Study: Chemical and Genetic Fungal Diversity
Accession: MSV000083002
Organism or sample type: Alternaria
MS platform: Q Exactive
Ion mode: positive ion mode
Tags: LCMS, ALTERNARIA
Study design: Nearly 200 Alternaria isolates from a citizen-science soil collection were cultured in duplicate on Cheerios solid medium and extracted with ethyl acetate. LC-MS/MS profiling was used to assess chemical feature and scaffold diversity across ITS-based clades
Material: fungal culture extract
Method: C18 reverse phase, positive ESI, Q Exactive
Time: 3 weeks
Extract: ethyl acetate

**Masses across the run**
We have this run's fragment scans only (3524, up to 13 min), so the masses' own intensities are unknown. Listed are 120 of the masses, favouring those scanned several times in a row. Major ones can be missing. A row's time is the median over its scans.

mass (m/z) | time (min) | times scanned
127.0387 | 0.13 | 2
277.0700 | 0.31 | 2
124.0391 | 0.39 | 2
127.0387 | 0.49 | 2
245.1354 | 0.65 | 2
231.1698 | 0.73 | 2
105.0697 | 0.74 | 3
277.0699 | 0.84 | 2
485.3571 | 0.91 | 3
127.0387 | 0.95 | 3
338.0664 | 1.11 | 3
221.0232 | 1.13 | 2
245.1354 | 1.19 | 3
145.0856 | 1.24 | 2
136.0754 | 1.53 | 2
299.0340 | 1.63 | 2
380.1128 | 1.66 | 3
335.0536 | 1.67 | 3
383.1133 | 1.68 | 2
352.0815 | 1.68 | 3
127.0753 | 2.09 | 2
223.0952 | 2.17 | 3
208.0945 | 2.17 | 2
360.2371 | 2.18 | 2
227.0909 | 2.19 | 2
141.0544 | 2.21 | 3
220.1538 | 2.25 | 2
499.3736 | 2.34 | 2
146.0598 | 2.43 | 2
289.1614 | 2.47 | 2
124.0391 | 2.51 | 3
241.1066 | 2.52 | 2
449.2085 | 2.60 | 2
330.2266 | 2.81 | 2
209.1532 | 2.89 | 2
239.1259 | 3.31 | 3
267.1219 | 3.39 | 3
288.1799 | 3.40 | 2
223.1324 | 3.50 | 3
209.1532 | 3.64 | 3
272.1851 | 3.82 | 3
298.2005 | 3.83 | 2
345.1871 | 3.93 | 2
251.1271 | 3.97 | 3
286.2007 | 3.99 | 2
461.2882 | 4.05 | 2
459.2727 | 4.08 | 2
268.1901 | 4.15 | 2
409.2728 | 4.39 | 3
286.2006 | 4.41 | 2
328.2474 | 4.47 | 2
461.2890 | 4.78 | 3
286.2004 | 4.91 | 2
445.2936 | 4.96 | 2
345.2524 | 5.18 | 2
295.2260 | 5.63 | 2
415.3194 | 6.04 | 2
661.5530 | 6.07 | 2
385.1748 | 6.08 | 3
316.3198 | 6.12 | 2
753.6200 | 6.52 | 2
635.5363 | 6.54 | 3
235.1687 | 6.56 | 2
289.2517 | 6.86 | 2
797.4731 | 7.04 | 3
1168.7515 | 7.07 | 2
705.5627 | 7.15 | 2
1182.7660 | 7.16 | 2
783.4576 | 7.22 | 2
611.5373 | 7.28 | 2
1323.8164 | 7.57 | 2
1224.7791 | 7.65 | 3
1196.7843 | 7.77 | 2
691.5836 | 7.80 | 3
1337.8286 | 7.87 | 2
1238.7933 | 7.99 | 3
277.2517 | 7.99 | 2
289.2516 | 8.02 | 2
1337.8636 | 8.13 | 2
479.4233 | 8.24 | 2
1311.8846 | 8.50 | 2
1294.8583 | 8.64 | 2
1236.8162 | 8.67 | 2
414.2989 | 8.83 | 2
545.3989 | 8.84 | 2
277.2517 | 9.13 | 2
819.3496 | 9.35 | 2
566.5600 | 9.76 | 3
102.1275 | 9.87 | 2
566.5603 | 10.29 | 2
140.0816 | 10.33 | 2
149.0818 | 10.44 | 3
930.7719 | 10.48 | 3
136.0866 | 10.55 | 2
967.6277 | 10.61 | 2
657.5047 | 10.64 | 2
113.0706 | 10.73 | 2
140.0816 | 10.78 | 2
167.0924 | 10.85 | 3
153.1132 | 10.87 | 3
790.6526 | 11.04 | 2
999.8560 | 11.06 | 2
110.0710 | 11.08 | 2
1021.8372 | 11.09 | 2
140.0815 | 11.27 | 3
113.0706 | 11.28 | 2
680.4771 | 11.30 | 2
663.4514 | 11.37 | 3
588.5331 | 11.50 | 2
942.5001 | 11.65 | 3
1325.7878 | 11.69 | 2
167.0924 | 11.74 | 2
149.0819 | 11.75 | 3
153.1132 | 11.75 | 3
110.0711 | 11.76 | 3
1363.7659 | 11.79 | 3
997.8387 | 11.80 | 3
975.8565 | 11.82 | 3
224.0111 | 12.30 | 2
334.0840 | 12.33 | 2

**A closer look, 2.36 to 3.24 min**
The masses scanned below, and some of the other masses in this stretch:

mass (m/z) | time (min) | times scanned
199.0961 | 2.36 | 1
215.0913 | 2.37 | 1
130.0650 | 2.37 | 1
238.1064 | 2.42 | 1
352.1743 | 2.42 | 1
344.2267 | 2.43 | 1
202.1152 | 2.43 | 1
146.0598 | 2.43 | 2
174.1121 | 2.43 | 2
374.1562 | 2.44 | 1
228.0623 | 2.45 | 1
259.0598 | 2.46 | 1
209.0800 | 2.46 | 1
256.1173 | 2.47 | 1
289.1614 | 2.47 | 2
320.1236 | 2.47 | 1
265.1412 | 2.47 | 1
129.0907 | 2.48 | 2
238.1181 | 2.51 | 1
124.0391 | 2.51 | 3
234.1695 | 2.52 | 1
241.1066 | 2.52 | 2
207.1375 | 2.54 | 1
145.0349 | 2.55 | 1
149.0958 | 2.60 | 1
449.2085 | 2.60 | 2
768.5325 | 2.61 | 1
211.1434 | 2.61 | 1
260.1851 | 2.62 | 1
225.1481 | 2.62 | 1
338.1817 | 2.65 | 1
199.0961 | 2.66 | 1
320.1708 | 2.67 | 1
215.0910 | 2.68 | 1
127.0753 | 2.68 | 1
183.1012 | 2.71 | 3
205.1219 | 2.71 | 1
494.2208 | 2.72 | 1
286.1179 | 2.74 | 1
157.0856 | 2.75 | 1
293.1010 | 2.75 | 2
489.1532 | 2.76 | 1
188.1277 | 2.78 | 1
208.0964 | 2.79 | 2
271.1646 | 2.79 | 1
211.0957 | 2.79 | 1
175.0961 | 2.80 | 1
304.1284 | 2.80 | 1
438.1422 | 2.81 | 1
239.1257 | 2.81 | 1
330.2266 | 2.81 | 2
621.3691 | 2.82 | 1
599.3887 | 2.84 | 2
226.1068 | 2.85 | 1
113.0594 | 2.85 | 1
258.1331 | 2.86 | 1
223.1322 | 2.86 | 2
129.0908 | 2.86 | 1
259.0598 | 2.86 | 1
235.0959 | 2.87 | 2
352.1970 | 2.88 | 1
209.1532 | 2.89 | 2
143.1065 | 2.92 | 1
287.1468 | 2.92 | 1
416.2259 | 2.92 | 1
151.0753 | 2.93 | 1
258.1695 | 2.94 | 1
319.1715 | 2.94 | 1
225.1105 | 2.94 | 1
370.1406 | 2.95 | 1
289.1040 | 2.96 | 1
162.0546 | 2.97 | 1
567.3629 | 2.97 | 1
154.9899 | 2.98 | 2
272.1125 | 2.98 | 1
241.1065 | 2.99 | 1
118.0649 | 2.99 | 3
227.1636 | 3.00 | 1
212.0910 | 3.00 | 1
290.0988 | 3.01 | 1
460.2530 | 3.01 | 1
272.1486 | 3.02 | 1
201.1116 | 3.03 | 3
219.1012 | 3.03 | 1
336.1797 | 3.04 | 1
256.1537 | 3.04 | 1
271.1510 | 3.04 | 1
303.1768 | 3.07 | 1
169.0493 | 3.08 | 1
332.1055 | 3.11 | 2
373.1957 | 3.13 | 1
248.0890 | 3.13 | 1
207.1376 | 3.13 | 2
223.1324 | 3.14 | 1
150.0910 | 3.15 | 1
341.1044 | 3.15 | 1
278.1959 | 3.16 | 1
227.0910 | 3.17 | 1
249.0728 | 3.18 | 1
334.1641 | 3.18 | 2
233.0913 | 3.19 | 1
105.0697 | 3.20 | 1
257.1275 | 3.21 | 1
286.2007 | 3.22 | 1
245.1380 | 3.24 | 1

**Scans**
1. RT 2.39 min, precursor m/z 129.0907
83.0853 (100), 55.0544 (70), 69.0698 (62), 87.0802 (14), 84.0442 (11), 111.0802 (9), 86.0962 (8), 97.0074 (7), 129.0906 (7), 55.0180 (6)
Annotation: Likely formula C7H12O2 ([M+H]+, ion C7H13O2+). Confidence 0.92. Likely class: Lactones.
Peaks:
129.0906 C7H13O2+ (precursor)
111.0802 C7H11O+
87.0802 C5H11O+
83.0853 C6H11+
69.0698 C5H9+
55.0544 C4H7+
55.0180 C3H3O+
Structure candidates for C7H12O2 [M+H]+, most likely first:
CCC1CCCC(=O)O1: 0.04
4-butan-2-yloxetan-2-one, CCC(C)C1CC(=O)O1: 0.04
CC1CCC(=O)OC1C: 0.04
something else: 0.88

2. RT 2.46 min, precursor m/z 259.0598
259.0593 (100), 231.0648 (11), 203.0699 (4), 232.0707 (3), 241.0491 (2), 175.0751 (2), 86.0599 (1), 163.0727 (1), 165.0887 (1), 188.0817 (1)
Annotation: Composition C14H11O5+; not identified further. Confidence 0.97.
Peaks:
259.0593 C14H11O5+ (precursor)
241.0491 C14H9O4+
231.0648 C13H11O4+
203.0699 C12H11O3+
175.0751 C11H11O2+
Structure candidates for C14H10O5 [M+H]+, most likely first:
Cc1c2cc(O)c(=O)cc-2oc2cc(O)c(O)cc12: 0.18
something else: 0.82

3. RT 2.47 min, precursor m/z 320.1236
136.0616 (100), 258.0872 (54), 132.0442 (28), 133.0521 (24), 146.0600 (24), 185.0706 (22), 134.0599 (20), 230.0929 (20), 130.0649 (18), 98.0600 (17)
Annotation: Likely formula C15H17N3O5 ([M+H]+, ion C15H18N3O5+). Confidence 0.75.
Peaks:
258.0872 C13H12N3O3+
230.0929 C14H14O3+•
185.0706 C11H9N2O+
146.0600 C9H8NO+
134.0599 C8H8NO+
133.0521 C8H7NO+•
132.0442 C8H6NO+
130.0649 C9H8N+
98.0600 C5H8NO+

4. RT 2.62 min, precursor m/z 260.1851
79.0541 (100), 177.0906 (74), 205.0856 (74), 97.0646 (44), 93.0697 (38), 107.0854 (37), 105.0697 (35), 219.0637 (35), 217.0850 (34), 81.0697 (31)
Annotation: Likely formula C13H22O4 ([M+NH4]+, ion C13H26NO4+). Confidence 0.93.
Peaks:
107.0854 C8H11+
105.0697 C8H9+
97.0646 C6H9O+
93.0697 C7H9+
81.0697 C6H9+
79.0541 C6H7+

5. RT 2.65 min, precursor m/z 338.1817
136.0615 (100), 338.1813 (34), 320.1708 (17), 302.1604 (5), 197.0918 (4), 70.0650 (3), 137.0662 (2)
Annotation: Likely formula C15H23N5O4 ([M+H]+, ion C15H24N5O4+). Confidence 0.98.
Peaks:
338.1813 C15H24N5O4+ (precursor)
320.1708 C15H22N5O3+
302.1604 C15H20N5O2+
197.0918 C9H13N2O3+
136.0615 C5H6N5+

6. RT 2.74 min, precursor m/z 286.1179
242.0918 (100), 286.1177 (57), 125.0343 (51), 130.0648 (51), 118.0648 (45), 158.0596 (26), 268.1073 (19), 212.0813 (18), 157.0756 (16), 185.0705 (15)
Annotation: Likely formula C15H15N3O3 ([M+H]+, ion C15H16N3O3+). Confidence 0.87.
Peaks:
286.1177 C15H16N3O3+ (precursor)
268.1073 C15H14N3O2+
242.0918 C13H12N3O2+
212.0813 C12H10N3O+
185.0705 C11H9N2O+
158.0596 C10H8NO+
157.0756 C10H9N2+
130.0648 C9H8N+
125.0343 C5H5N2O2+
118.0648 C8H8N+
Structure candidates, most likely first:
CC(O)C1NC(=O)C(=Cc2c[nH]c3ccccc23)NC1=O as [M+H]+ (in silico): 0.11
CC(O)C1NC(=O)C2CC3(O)c4ccccc4NC3N2C1=O as [M+H-H2O]+: 0.05
3-(3-hydroxypropylamino)-4-(1H-indol-3-yl)pyrrole-2,5-dione, O=C1NC(=O)C(c2c[nH]c3ccccc23)=C1NCCCO as [M+H]+: 0.04
something else: 0.80

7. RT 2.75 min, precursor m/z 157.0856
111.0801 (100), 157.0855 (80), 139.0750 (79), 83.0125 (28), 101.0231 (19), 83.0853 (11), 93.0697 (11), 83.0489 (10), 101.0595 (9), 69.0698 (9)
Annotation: Composition C8H13O3+; not identified further. Confidence 1.00.
Peaks:
157.0855 C8H13O3+ (precursor)
139.0750 C8H11O2+
111.0801 C7H11O+
101.0595 C5H9O2+
101.0231 C4H5O3+
93.0697 C7H9+
83.0853 C6H11+
83.0489 C5H7O+
83.0125 C4H3O2+
69.0698 C5H9+

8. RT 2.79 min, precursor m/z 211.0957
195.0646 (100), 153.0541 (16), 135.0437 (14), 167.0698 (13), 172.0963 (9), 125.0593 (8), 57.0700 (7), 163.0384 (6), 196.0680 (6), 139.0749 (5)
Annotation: Likely formula C11H14O4 ([M+H]+, ion C11H15O4+). Confidence 0.77.
Peaks:
195.0646 C10H11O4+
167.0698 C9H11O3+
163.0384 C9H7O3+
153.0541 C8H9O3+
139.0749 C8H11O2+
135.0437 C8H7O2+
125.0593 C7H9O2+
57.0700 C4H9+

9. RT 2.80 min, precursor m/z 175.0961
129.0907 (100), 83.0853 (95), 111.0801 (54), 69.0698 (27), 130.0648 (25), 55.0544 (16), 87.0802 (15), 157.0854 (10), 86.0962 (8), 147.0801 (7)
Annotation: [M+H]+ of C8H14O4. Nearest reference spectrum Suberic acid, O=C(O)CCCCCCC(=O)O; the fit is partial, so an isomer is as likely.
Peaks:
157.0854 C8H13O3+
129.0907 C7H13O2+
111.0801 C7H11O+
87.0802 C5H11O+
83.0853 C6H11+
69.0698 C5H9+
55.0544 C4H7+

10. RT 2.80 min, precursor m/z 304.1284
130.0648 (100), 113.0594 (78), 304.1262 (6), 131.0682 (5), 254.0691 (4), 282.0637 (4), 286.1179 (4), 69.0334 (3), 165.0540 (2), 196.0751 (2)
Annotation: Likely formula C15H17N3O4 ([M+H]+, ion C15H18N3O4+). Confidence 0.74.
Peaks:
304.1262 C15H18N3O4+ (precursor)
130.0648 C9H8N+
113.0594 C6H9O2+

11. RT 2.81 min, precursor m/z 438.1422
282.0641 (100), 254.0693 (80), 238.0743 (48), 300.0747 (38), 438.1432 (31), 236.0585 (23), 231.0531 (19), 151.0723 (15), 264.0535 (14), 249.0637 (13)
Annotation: Formula C16H17F2N9O4 ([M+H]+), rings plus double bonds: 12. No structure assigned.
Peaks:
438.1432 C16H18F2N9O4+ (precursor)
264.0535 C7H8F2N5O4+
249.0637 C8H6FN8O+
238.0743 C6H10F2N5O3+
236.0585 C6H8F2N5O3+
231.0531 C8H4FN8+

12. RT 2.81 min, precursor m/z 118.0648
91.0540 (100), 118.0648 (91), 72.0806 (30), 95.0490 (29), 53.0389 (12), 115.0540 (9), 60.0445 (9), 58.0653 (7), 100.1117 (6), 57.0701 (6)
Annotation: Composition C8H8N+; not identified further. Confidence 1.00.
Peaks:
118.0648 C8H8N+ (precursor)
91.0540 C7H7+
53.0389 C4H5+

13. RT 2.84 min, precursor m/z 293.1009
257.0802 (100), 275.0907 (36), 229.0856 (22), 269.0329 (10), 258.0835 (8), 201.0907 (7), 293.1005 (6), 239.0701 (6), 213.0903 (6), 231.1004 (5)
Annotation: Formula C15H16O6, ion [M+H]+. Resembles Altenuene (COc1cc(O)c2c(c1)C1=CC(O)C(O)CC1(C)OC2=O) but not peak for peak; possibly an isomer.
Peaks:
293.1005 C15H17O6+ (precursor)
275.0907 C15H15O5+
257.0802 C15H13O4+
239.0701 C15H11O3+
231.1004 C14H15O3+
229.0856 C14H13O3+
213.0903 C14H13O2+
201.0907 C13H13O2+

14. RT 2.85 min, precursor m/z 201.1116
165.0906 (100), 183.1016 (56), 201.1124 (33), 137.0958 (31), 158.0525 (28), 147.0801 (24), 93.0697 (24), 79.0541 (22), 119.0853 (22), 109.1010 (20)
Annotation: Composition C10H17O4+; not identified further. Confidence 1.00.
Peaks:
201.1124 C10H17O4+ (precursor)
183.1016 C10H15O3+
165.0906 C10H13O2+
147.0801 C10H11O+
137.0958 C9H13O+
119.0853 C9H11+
109.1010 C8H13+
93.0697 C7H9+
79.0541 C6H7+

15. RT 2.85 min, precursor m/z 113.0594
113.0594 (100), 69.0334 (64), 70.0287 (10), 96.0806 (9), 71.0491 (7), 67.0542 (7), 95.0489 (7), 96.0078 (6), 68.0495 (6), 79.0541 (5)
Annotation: Composition C6H9O2+; not identified further. Confidence 1.00.
Peaks:
113.0594 C6H9O2+ (precursor)
95.0489 C6H7O+
71.0491 C4H7O+
69.0334 C4H5O+
67.0542 C5H7+
Structure candidates for C6H10O3 [M+H-H2O]+, most likely first:
(Hydroxyethyl)methacrylate, C=C(C)C(=O)OCCO: 0.38
something else: 0.62

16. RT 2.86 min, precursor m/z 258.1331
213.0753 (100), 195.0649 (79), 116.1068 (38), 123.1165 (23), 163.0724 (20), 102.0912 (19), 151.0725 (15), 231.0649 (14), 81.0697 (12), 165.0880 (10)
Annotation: Composition C12H20NO5+; not identified further. Confidence 0.97.
Peaks:
213.0753 C10H13O5+
195.0649 C10H11O4+
81.0697 C6H9+

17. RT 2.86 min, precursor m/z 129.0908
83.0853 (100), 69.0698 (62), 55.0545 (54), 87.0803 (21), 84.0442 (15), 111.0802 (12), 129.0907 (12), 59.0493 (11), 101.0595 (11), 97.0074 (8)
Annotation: Composition C7H13O2+; not identified further. Confidence 1.00. Likely class: Lactones.
Peaks:
129.0907 C7H13O2+ (precursor)
111.0802 C7H11O+
101.0595 C5H9O2+
87.0803 C5H11O+
83.0853 C6H11+
69.0698 C5H9+
59.0493 C3H7O+
55.0545 C4H7+

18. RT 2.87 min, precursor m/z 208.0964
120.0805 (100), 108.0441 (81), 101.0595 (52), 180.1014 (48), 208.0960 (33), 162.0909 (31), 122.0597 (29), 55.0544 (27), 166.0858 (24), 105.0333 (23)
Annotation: Composition C11H14NO3+; not identified further. Confidence 0.99.
Peaks:
208.0960 C11H14NO3+ (precursor)
180.1014 C10H14NO2+
166.0858 C9H12NO2+
162.0909 C10H12NO+
122.0597 C7H8NO+
120.0805 C8H10N+
108.0441 C6H6NO+
105.0333 C7H5O+
101.0595 C5H9O2+
55.0544 C4H7+

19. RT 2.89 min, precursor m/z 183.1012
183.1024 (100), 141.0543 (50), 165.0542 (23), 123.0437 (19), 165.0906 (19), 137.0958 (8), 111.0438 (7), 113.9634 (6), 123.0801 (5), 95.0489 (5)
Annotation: Composition C10H15O3+; not identified further. May be an in-source fragment. Confidence 1.00.
Peaks:
183.1024 C10H15O3+ (precursor)
165.0906 C10H13O2+
141.0543 C7H9O3+
137.0958 C9H13O+
123.0801 C8H11O+
123.0437 C7H7O2+
111.0438 C6H7O2+
95.0489 C6H7O+

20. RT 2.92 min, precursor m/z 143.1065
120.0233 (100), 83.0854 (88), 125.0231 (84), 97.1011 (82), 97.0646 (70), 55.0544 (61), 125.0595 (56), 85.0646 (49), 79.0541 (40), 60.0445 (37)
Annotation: Likely formula C8H14O2 ([M+H]+, ion C8H15O2+). Confidence 0.73.
Peaks:
97.1011 C7H13+
97.0646 C6H9O+
85.0646 C5H9O+
83.0854 C6H11+
79.0541 C6H7+
55.0544 C4H7+

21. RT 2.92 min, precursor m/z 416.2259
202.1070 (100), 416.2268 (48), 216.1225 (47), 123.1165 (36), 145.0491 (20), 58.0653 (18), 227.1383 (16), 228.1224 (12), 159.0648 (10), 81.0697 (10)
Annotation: Likely formula C20H33NO8 ([M+H]+, ion C20H34NO8+). Confidence 0.91.
Peaks:
416.2268 C20H34NO8+ (precursor)
228.1224 C11H18NO4+
216.1225 C10H18NO4+
202.1070 C9H16NO4+
159.0648 C7H11O4+
145.0491 C6H9O4+
81.0697 C6H9+
58.0653 C3H8N+

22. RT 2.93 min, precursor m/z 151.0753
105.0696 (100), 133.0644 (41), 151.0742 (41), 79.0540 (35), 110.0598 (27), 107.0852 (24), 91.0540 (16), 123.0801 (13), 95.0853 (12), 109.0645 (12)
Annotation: Composition C9H11O2+; not identified further. Confidence 1.00.
Peaks:
151.0742 C9H11O2+ (precursor)
133.0644 C9H9O+
123.0801 C8H11O+
109.0645 C7H9O+
107.0852 C8H11+
105.0696 C8H9+
95.0853 C7H11+
91.0540 C7H7+
79.0540 C6H7+

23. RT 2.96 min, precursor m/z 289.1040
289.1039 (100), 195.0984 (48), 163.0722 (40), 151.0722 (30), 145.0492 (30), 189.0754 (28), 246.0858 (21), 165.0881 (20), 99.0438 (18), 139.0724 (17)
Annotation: Likely formula C14H18O5 ([M+Na]+, ion C14H18NaO5+). Confidence 0.84.
Peaks:
289.1039 C14H18NaO5+ (precursor)
246.0858 C12H15NaO4+•
189.0754 C8H13O5+
165.0881 C8H14NaO2+
163.0722 C8H12NaO2+
151.0722 C7H12NaO2+
145.0492 C6H9O4+
139.0724 C6H12NaO2+
99.0438 C5H7O2+

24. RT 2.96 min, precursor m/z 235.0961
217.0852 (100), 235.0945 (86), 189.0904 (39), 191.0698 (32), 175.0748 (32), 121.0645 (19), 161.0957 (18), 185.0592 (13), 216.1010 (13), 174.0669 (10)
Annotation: Likely formula C13H14O4 ([M+H]+, ion C13H15O4+). Confidence 0.80.
Peaks:
235.0945 C13H15O4+ (precursor)
217.0852 C13H13O3+
191.0698 C11H11O3+
189.0904 C12H13O2+
185.0592 C12H9O2+
175.0748 C11H11O2+
174.0669 C11H10O2+•
161.0957 C11H13O+
121.0645 C8H9O+

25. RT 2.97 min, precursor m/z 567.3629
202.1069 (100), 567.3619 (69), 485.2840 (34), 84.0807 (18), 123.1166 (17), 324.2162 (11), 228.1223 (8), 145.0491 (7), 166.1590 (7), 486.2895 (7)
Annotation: Likely formula C30H50N2O8 ([M+H]+, ion C30H51N2O8+). Confidence 0.89.
Peaks:
567.3619 C30H51N2O8+ (precursor)
485.2840 C24H41N2O8+
324.2162 C18H30NO4+
228.1223 C11H18NO4+
202.1069 C9H16NO4+
166.1590 C11H20N+
145.0491 C6H9O4+
84.0807 C5H10N+

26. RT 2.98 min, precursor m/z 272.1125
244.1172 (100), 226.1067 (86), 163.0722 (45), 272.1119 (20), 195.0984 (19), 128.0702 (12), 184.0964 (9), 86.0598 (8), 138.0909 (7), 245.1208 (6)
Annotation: Likely formula C12H17NO6 ([M+H]+, ion C12H18NO6+). This scan alone may not settle the call. Confidence 0.73.
Peaks:
272.1119 C12H18NO6+ (precursor)
244.1172 C11H18NO5+
226.1067 C11H16NO4+
184.0964 C9H14NO3+
138.0909 C8H12NO+
128.0702 C6H10NO2+
86.0598 C4H8NO+

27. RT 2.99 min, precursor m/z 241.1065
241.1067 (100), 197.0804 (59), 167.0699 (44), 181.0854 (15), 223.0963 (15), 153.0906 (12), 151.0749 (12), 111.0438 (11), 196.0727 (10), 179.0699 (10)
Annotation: Likely formula C12H16O5 ([M+H]+, ion C12H17O5+). Confidence 0.95.
Peaks:
241.1067 C12H17O5+ (precursor)
223.0963 C12H15O4+
197.0804 C10H13O4+
196.0727 C10H12O4+•
181.0854 C10H13O3+
179.0699 C10H11O3+
167.0699 C9H11O3+
153.0906 C9H13O2+
151.0749 C9H11O2+
111.0438 C6H7O2+
Structure candidates for C12H16O5 [M+H]+, most likely first:
COc1cc(=O)oc(C=CC(O)C(C)O)c1C (in silico): 0.09
COc1cc(C=CC(O)C(C)O)oc(=O)c1C (in silico): 0.06
something else: 0.85

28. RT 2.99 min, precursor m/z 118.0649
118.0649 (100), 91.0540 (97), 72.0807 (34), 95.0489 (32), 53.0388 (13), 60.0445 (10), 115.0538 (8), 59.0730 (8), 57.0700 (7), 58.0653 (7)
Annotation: Composition C8H8N+; not identified further. Confidence 1.00.
Peaks:
118.0649 C8H8N+ (precursor)
91.0540 C7H7+
53.0388 C4H5+

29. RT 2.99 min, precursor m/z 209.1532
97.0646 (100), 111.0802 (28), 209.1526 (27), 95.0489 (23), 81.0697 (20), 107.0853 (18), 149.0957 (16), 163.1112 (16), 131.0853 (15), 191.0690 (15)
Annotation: Composition C13H21O2+; not identified further. Confidence 1.00.
Peaks:
209.1526 C13H21O2+ (precursor)
163.1112 C11H15O+
149.0957 C10H13O+
131.0853 C10H11+
111.0802 C7H11O+
107.0853 C8H11+
97.0646 C6H9O+
95.0489 C6H7O+
81.0697 C6H9+
Structure candidates for C13H20O2 [M+H]+, most likely first:
CC(=O)C=CC12OC1(C)CCCC2(C)C: 0.14
something else: 0.86

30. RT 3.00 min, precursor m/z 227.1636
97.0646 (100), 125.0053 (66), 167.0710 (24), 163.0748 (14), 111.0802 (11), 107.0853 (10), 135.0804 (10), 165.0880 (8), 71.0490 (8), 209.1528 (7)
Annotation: Likely formula C13H22O3 ([M+H]+, ion C13H23O3+). Confidence 0.96.
Peaks:
209.1528 C13H21O2+
111.0802 C7H11O+
107.0853 C8H11+
97.0646 C6H9O+
71.0490 C4H7O+

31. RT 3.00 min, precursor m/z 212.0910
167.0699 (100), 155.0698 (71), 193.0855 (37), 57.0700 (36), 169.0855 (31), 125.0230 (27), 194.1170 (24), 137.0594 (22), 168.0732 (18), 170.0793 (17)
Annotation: Composition C10H14NO4+; not identified further. Confidence 0.91.
Peaks:
169.0855 C9H13O3+
167.0699 C9H11O3+
155.0698 C8H11O3+
137.0594 C8H9O2+
125.0230 C6H5O3+
57.0700 C4H9+

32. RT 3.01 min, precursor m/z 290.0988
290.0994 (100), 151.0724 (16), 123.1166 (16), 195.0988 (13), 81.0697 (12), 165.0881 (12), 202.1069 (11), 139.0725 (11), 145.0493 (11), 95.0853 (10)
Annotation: Likely formula C13H17NO5 ([M+Na]+, ion C13H17NNaO5+). Confidence 0.87.
Peaks:
290.0994 C13H17NNaO5+ (precursor)
202.1069 C9H16NO4+
165.0881 C8H14NaO2+
151.0724 C7H12NaO2+
145.0493 C6H9O4+
139.0725 C6H12NaO2+
95.0853 C7H11+
81.0697 C6H9+

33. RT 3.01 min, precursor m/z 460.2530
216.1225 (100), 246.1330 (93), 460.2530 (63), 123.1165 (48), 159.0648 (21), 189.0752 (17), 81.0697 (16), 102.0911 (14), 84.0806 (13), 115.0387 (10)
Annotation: Best ion formula, uncertain: C22H38NO9+. Confidence 0.87.
Peaks:
460.2530 C22H38NO9+ (precursor)
246.1330 C11H20NO5+
216.1225 C10H18NO4+
189.0752 C8H13O5+
159.0648 C7H11O4+
115.0387 C5H7O3+
102.0911 C5H12NO+
84.0806 C5H10N+
81.0697 C6H9+

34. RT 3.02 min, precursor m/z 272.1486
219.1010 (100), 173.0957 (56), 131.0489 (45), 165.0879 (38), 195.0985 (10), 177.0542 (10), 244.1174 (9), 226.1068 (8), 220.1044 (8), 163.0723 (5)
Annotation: Likely formula C13H18O5 ([M+NH4]+, ion C13H22NO5+). Confidence 0.78.
Peaks:
244.1174 C11H18NO5+
226.1068 C11H16NO4+
219.1010 C13H15O3+
177.0542 C10H9O3+
173.0957 C12H13O+
131.0489 C9H7O+
Structure candidates for C13H18O5 [M+NH4]+, most likely first:
Stachyline E, CC(C)(O)C(O)COc1ccc(CC(=O)O)cc1: 0.19
something else: 0.81

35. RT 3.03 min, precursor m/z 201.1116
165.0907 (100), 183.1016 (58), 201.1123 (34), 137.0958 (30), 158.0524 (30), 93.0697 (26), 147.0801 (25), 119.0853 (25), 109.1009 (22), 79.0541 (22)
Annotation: Composition C10H17O4+; not identified further. Confidence 1.00.
Peaks:
201.1123 C10H17O4+ (precursor)
183.1016 C10H15O3+
165.0907 C10H13O2+
147.0801 C10H11O+
137.0958 C9H13O+
119.0853 C9H11+
109.1009 C8H13+
93.0697 C7H9+
79.0541 C6H7+

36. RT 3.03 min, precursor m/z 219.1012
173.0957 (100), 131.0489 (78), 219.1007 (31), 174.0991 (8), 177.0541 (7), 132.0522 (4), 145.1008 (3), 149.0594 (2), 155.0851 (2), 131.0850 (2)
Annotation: Comes out with scan 34, and together they fit one molecule, C13H18O5, as [M+NH4]+ there and [M+H-2H2O]+ here. The ion is then C13H15O3+.
Peaks:
219.1007 C13H15O3+ (precursor)
177.0541 C10H9O3+
173.0957 C12H13O+
131.0489 C9H7O+

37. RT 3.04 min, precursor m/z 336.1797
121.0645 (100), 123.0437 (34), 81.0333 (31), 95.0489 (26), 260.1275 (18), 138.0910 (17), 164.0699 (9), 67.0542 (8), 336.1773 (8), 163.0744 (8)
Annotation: Likely formula C18H25NO5 ([M+H]+, ion C18H26NO5+). Confidence 0.88. Likely class: Phenols.
Peaks:
336.1773 C18H26NO5+ (precursor)
260.1275 C15H18NO3+
164.0699 C9H10NO2+
163.0744 C10H11O2+
138.0910 C8H12NO+
123.0437 C7H7O2+
121.0645 C8H9O+
95.0489 C6H7O+
81.0333 C5H5O+
67.0542 C5H7+

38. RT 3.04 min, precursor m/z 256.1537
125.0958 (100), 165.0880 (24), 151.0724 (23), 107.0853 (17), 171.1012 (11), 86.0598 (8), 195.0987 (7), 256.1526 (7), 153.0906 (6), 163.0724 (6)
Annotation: Likely formula C13H18O4 ([M+NH4]+, ion C13H22NO4+). Confidence 0.97.
Peaks:
256.1526 C13H22NO4+ (precursor)
171.1012 C9H15O3+
153.0906 C9H13O2+
125.0958 C8H13O+
107.0853 C8H11+

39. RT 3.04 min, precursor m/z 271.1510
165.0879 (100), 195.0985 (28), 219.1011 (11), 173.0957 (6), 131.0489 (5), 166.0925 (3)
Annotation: Best ion formula, uncertain: C10H19N6O3+. This ion alone may not settle the call. Confidence 0.88.
Peaks:
195.0985 C7H11N6O+
165.0879 C6H9N6+

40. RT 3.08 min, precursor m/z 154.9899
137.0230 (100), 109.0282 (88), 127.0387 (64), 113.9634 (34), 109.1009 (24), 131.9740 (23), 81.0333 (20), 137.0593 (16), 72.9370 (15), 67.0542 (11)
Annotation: Probably not a sample metabolite as such: iron adduct ion, FeC4H7N2O+. This scan alone may not settle the call. Confidence 0.91.

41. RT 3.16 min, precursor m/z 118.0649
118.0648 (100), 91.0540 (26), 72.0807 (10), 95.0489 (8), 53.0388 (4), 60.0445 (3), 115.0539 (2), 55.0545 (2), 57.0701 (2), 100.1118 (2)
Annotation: Composition C8H8N+; not identified further. Confidence 1.00.
Peaks:
118.0648 C8H8N+ (precursor)
91.0540 C7H7+
53.0388 C4H5+

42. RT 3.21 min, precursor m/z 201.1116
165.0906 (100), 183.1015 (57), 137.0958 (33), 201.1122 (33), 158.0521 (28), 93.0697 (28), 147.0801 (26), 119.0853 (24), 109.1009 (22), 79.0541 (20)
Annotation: Composition C10H17O4+; not identified further. Confidence 1.00.
Peaks:
201.1122 C10H17O4+ (precursor)
183.1015 C10H15O3+
165.0906 C10H13O2+
147.0801 C10H11O+
137.0958 C9H13O+
119.0853 C9H11+
109.1009 C8H13+
93.0697 C7H9+
79.0541 C6H7+

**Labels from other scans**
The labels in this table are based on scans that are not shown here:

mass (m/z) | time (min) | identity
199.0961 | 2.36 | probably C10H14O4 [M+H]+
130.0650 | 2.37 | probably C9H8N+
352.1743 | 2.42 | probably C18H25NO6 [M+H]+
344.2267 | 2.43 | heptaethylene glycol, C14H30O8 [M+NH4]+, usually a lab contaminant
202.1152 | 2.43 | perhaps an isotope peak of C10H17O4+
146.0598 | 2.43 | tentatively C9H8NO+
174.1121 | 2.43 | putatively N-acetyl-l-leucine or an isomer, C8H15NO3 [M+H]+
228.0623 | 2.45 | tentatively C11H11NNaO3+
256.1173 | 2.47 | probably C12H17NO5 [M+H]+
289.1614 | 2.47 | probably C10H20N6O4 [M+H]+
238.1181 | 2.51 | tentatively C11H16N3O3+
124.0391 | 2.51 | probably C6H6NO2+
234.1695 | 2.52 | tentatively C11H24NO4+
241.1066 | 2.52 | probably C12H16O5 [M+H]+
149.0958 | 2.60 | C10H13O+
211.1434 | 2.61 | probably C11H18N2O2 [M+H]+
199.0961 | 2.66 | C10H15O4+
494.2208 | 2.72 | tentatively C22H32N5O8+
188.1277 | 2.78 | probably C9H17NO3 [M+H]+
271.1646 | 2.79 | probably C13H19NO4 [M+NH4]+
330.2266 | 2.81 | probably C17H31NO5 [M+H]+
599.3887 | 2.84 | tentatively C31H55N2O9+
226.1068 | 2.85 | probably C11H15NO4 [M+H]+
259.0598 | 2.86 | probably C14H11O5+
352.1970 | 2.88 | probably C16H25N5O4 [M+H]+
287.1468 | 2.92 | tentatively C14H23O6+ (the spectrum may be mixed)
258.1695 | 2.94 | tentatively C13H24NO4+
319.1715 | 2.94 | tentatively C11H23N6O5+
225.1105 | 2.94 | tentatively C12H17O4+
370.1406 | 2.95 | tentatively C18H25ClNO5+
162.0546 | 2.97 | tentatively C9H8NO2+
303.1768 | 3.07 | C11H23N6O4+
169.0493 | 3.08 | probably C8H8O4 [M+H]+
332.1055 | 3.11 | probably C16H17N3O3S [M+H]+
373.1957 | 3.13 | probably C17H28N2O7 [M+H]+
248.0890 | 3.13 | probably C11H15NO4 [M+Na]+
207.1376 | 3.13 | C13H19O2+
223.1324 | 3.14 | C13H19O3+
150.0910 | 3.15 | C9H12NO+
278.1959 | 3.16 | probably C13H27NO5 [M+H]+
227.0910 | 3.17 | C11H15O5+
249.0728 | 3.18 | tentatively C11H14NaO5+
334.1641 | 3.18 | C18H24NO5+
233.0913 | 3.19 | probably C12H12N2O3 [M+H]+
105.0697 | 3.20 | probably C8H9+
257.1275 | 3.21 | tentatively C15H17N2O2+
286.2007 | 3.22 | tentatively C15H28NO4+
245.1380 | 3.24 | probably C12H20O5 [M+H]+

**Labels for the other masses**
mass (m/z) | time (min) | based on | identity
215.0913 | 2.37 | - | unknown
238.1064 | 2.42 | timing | probably [M+H-H2O]+ of the molecule that gives 256.1173 (C12H17NO5)
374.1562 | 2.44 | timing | probably [M+Na]+ of the molecule that gives 352.1743 (C18H25NO6)
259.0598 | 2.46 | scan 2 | C14H11O5+
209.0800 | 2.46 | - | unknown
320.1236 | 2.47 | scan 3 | probably C15H17N3O5 [M+H]+
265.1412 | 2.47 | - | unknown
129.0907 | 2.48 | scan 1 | probably C7H12O2 [M+H]+
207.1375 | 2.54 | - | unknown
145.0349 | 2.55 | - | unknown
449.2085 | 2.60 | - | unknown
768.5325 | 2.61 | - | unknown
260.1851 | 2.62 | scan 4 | probably C13H22O4 [M+NH4]+
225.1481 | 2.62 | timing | probably [M+H-H2O]+ of the molecule that gives 260.1851 (C13H22O4)
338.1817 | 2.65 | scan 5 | probably C15H23N5O4 [M+H]+
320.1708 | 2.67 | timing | probably [M+H-H2O]+ of the molecule that gives 338.1817 (C15H23N5O4)
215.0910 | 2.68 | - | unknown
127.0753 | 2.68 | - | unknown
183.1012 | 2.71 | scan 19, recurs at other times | C10H15O3+ (perhaps background, or a peak's tail)
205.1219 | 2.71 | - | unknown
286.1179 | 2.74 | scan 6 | probably C15H15N3O3 [M+H]+
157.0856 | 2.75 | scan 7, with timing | probably [M+H-H2O]+ of the molecule that gives 175.0961 (tentatively Suberic acid or an isomer)
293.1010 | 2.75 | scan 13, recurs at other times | tentatively Altenuene or an isomer, C15H16O6 [M+H]+ (perhaps background, or a peak's tail)
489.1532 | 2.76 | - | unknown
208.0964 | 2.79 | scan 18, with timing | probably [M+H-H2O]+ of the molecule that gives 226.1068 (C11H15NO4)
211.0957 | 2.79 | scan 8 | probably C11H14O4 [M+H]+
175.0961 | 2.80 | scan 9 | tentatively Suberic acid or an isomer, C8H14O4 [M+H]+
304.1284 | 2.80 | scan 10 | probably C15H17N3O4 [M+H]+
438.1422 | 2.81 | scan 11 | probably C16H17F2N9O4 [M+H]+
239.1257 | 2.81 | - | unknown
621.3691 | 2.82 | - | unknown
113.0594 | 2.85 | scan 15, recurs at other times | C6H9O2+ (perhaps background, or a peak's tail)
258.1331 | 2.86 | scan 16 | C12H20NO5+
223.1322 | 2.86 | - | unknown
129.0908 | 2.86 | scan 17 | C7H13O2+
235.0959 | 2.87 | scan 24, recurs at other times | probably C13H14O4 [M+H]+ (perhaps background, or a peak's tail)
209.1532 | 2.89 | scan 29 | C13H21O2+
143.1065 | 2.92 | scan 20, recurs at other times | probably C8H14O2 [M+H]+ (perhaps background, or a peak's tail)
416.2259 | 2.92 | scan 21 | probably C20H33NO8 [M+H]+
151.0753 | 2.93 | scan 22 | C9H11O2+
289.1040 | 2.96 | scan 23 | probably C14H18O5 [M+Na]+
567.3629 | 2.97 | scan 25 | probably C30H50N2O8 [M+H]+
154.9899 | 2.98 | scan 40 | probably an iron adduct ion
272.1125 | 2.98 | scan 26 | probably C12H17NO6 [M+H]+
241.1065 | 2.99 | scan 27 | probably C12H16O5 [M+H]+
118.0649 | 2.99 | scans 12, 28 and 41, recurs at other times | C8H8N+ (perhaps background, or a peak's tail)
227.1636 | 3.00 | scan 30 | probably C13H22O3 [M+H]+
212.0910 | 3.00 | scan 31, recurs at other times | C10H14NO4+ (perhaps background, or a peak's tail)
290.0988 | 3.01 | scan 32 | probably C13H17NO5 [M+Na]+
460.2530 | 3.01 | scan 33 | tentatively C22H38NO9+
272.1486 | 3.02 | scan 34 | probably C13H18O5 [M+NH4]+
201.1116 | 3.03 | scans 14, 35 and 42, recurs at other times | C10H17O4+ (perhaps background, or a peak's tail)
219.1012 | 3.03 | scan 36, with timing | probably [M+H-2H2O]+ of the molecule that gives 272.1486 (C13H18O5)
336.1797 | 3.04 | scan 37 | probably C18H25NO5 [M+H]+
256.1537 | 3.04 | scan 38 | probably C13H18O4 [M+NH4]+
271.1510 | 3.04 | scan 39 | tentatively C10H19N6O3+
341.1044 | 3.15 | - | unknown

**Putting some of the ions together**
- At 2.42 min, 2 masses probably come from one molecule, C18H25NO6: 352.1743 [M+H]+ and 374.1562 [M+Na]+.
- At 2.47 min, 2 masses probably come from one molecule, C12H17NO5: 256.1173 [M+H]+ and 238.1064 [M+H-H2O]+.
- At 2.62 min, 2 masses probably come from one molecule, C13H22O4: 260.1851 [M+NH4]+ and 225.1481 [M+H-H2O]+.
- At 2.65 min, 2 masses probably come from one molecule, C15H23N5O4: 338.1817 [M+H]+ and 320.1708 [M+H-H2O]+.
- At 2.80 min, 2 masses probably come from one molecule, tentatively Suberic acid or an isomer (C8H14O4): 175.0961 [M+H]+ and 157.0856 [M+H-H2O]+.
- At 2.85 min, 2 masses probably come from one molecule, C11H15NO4: 226.1068 [M+H]+ and 208.0964 [M+H-H2O]+.
- At 3.02 min, 2 masses probably come from one molecule, C13H18O5: 272.1486 [M+NH4]+ and 219.1012 [M+H-2H2O]+.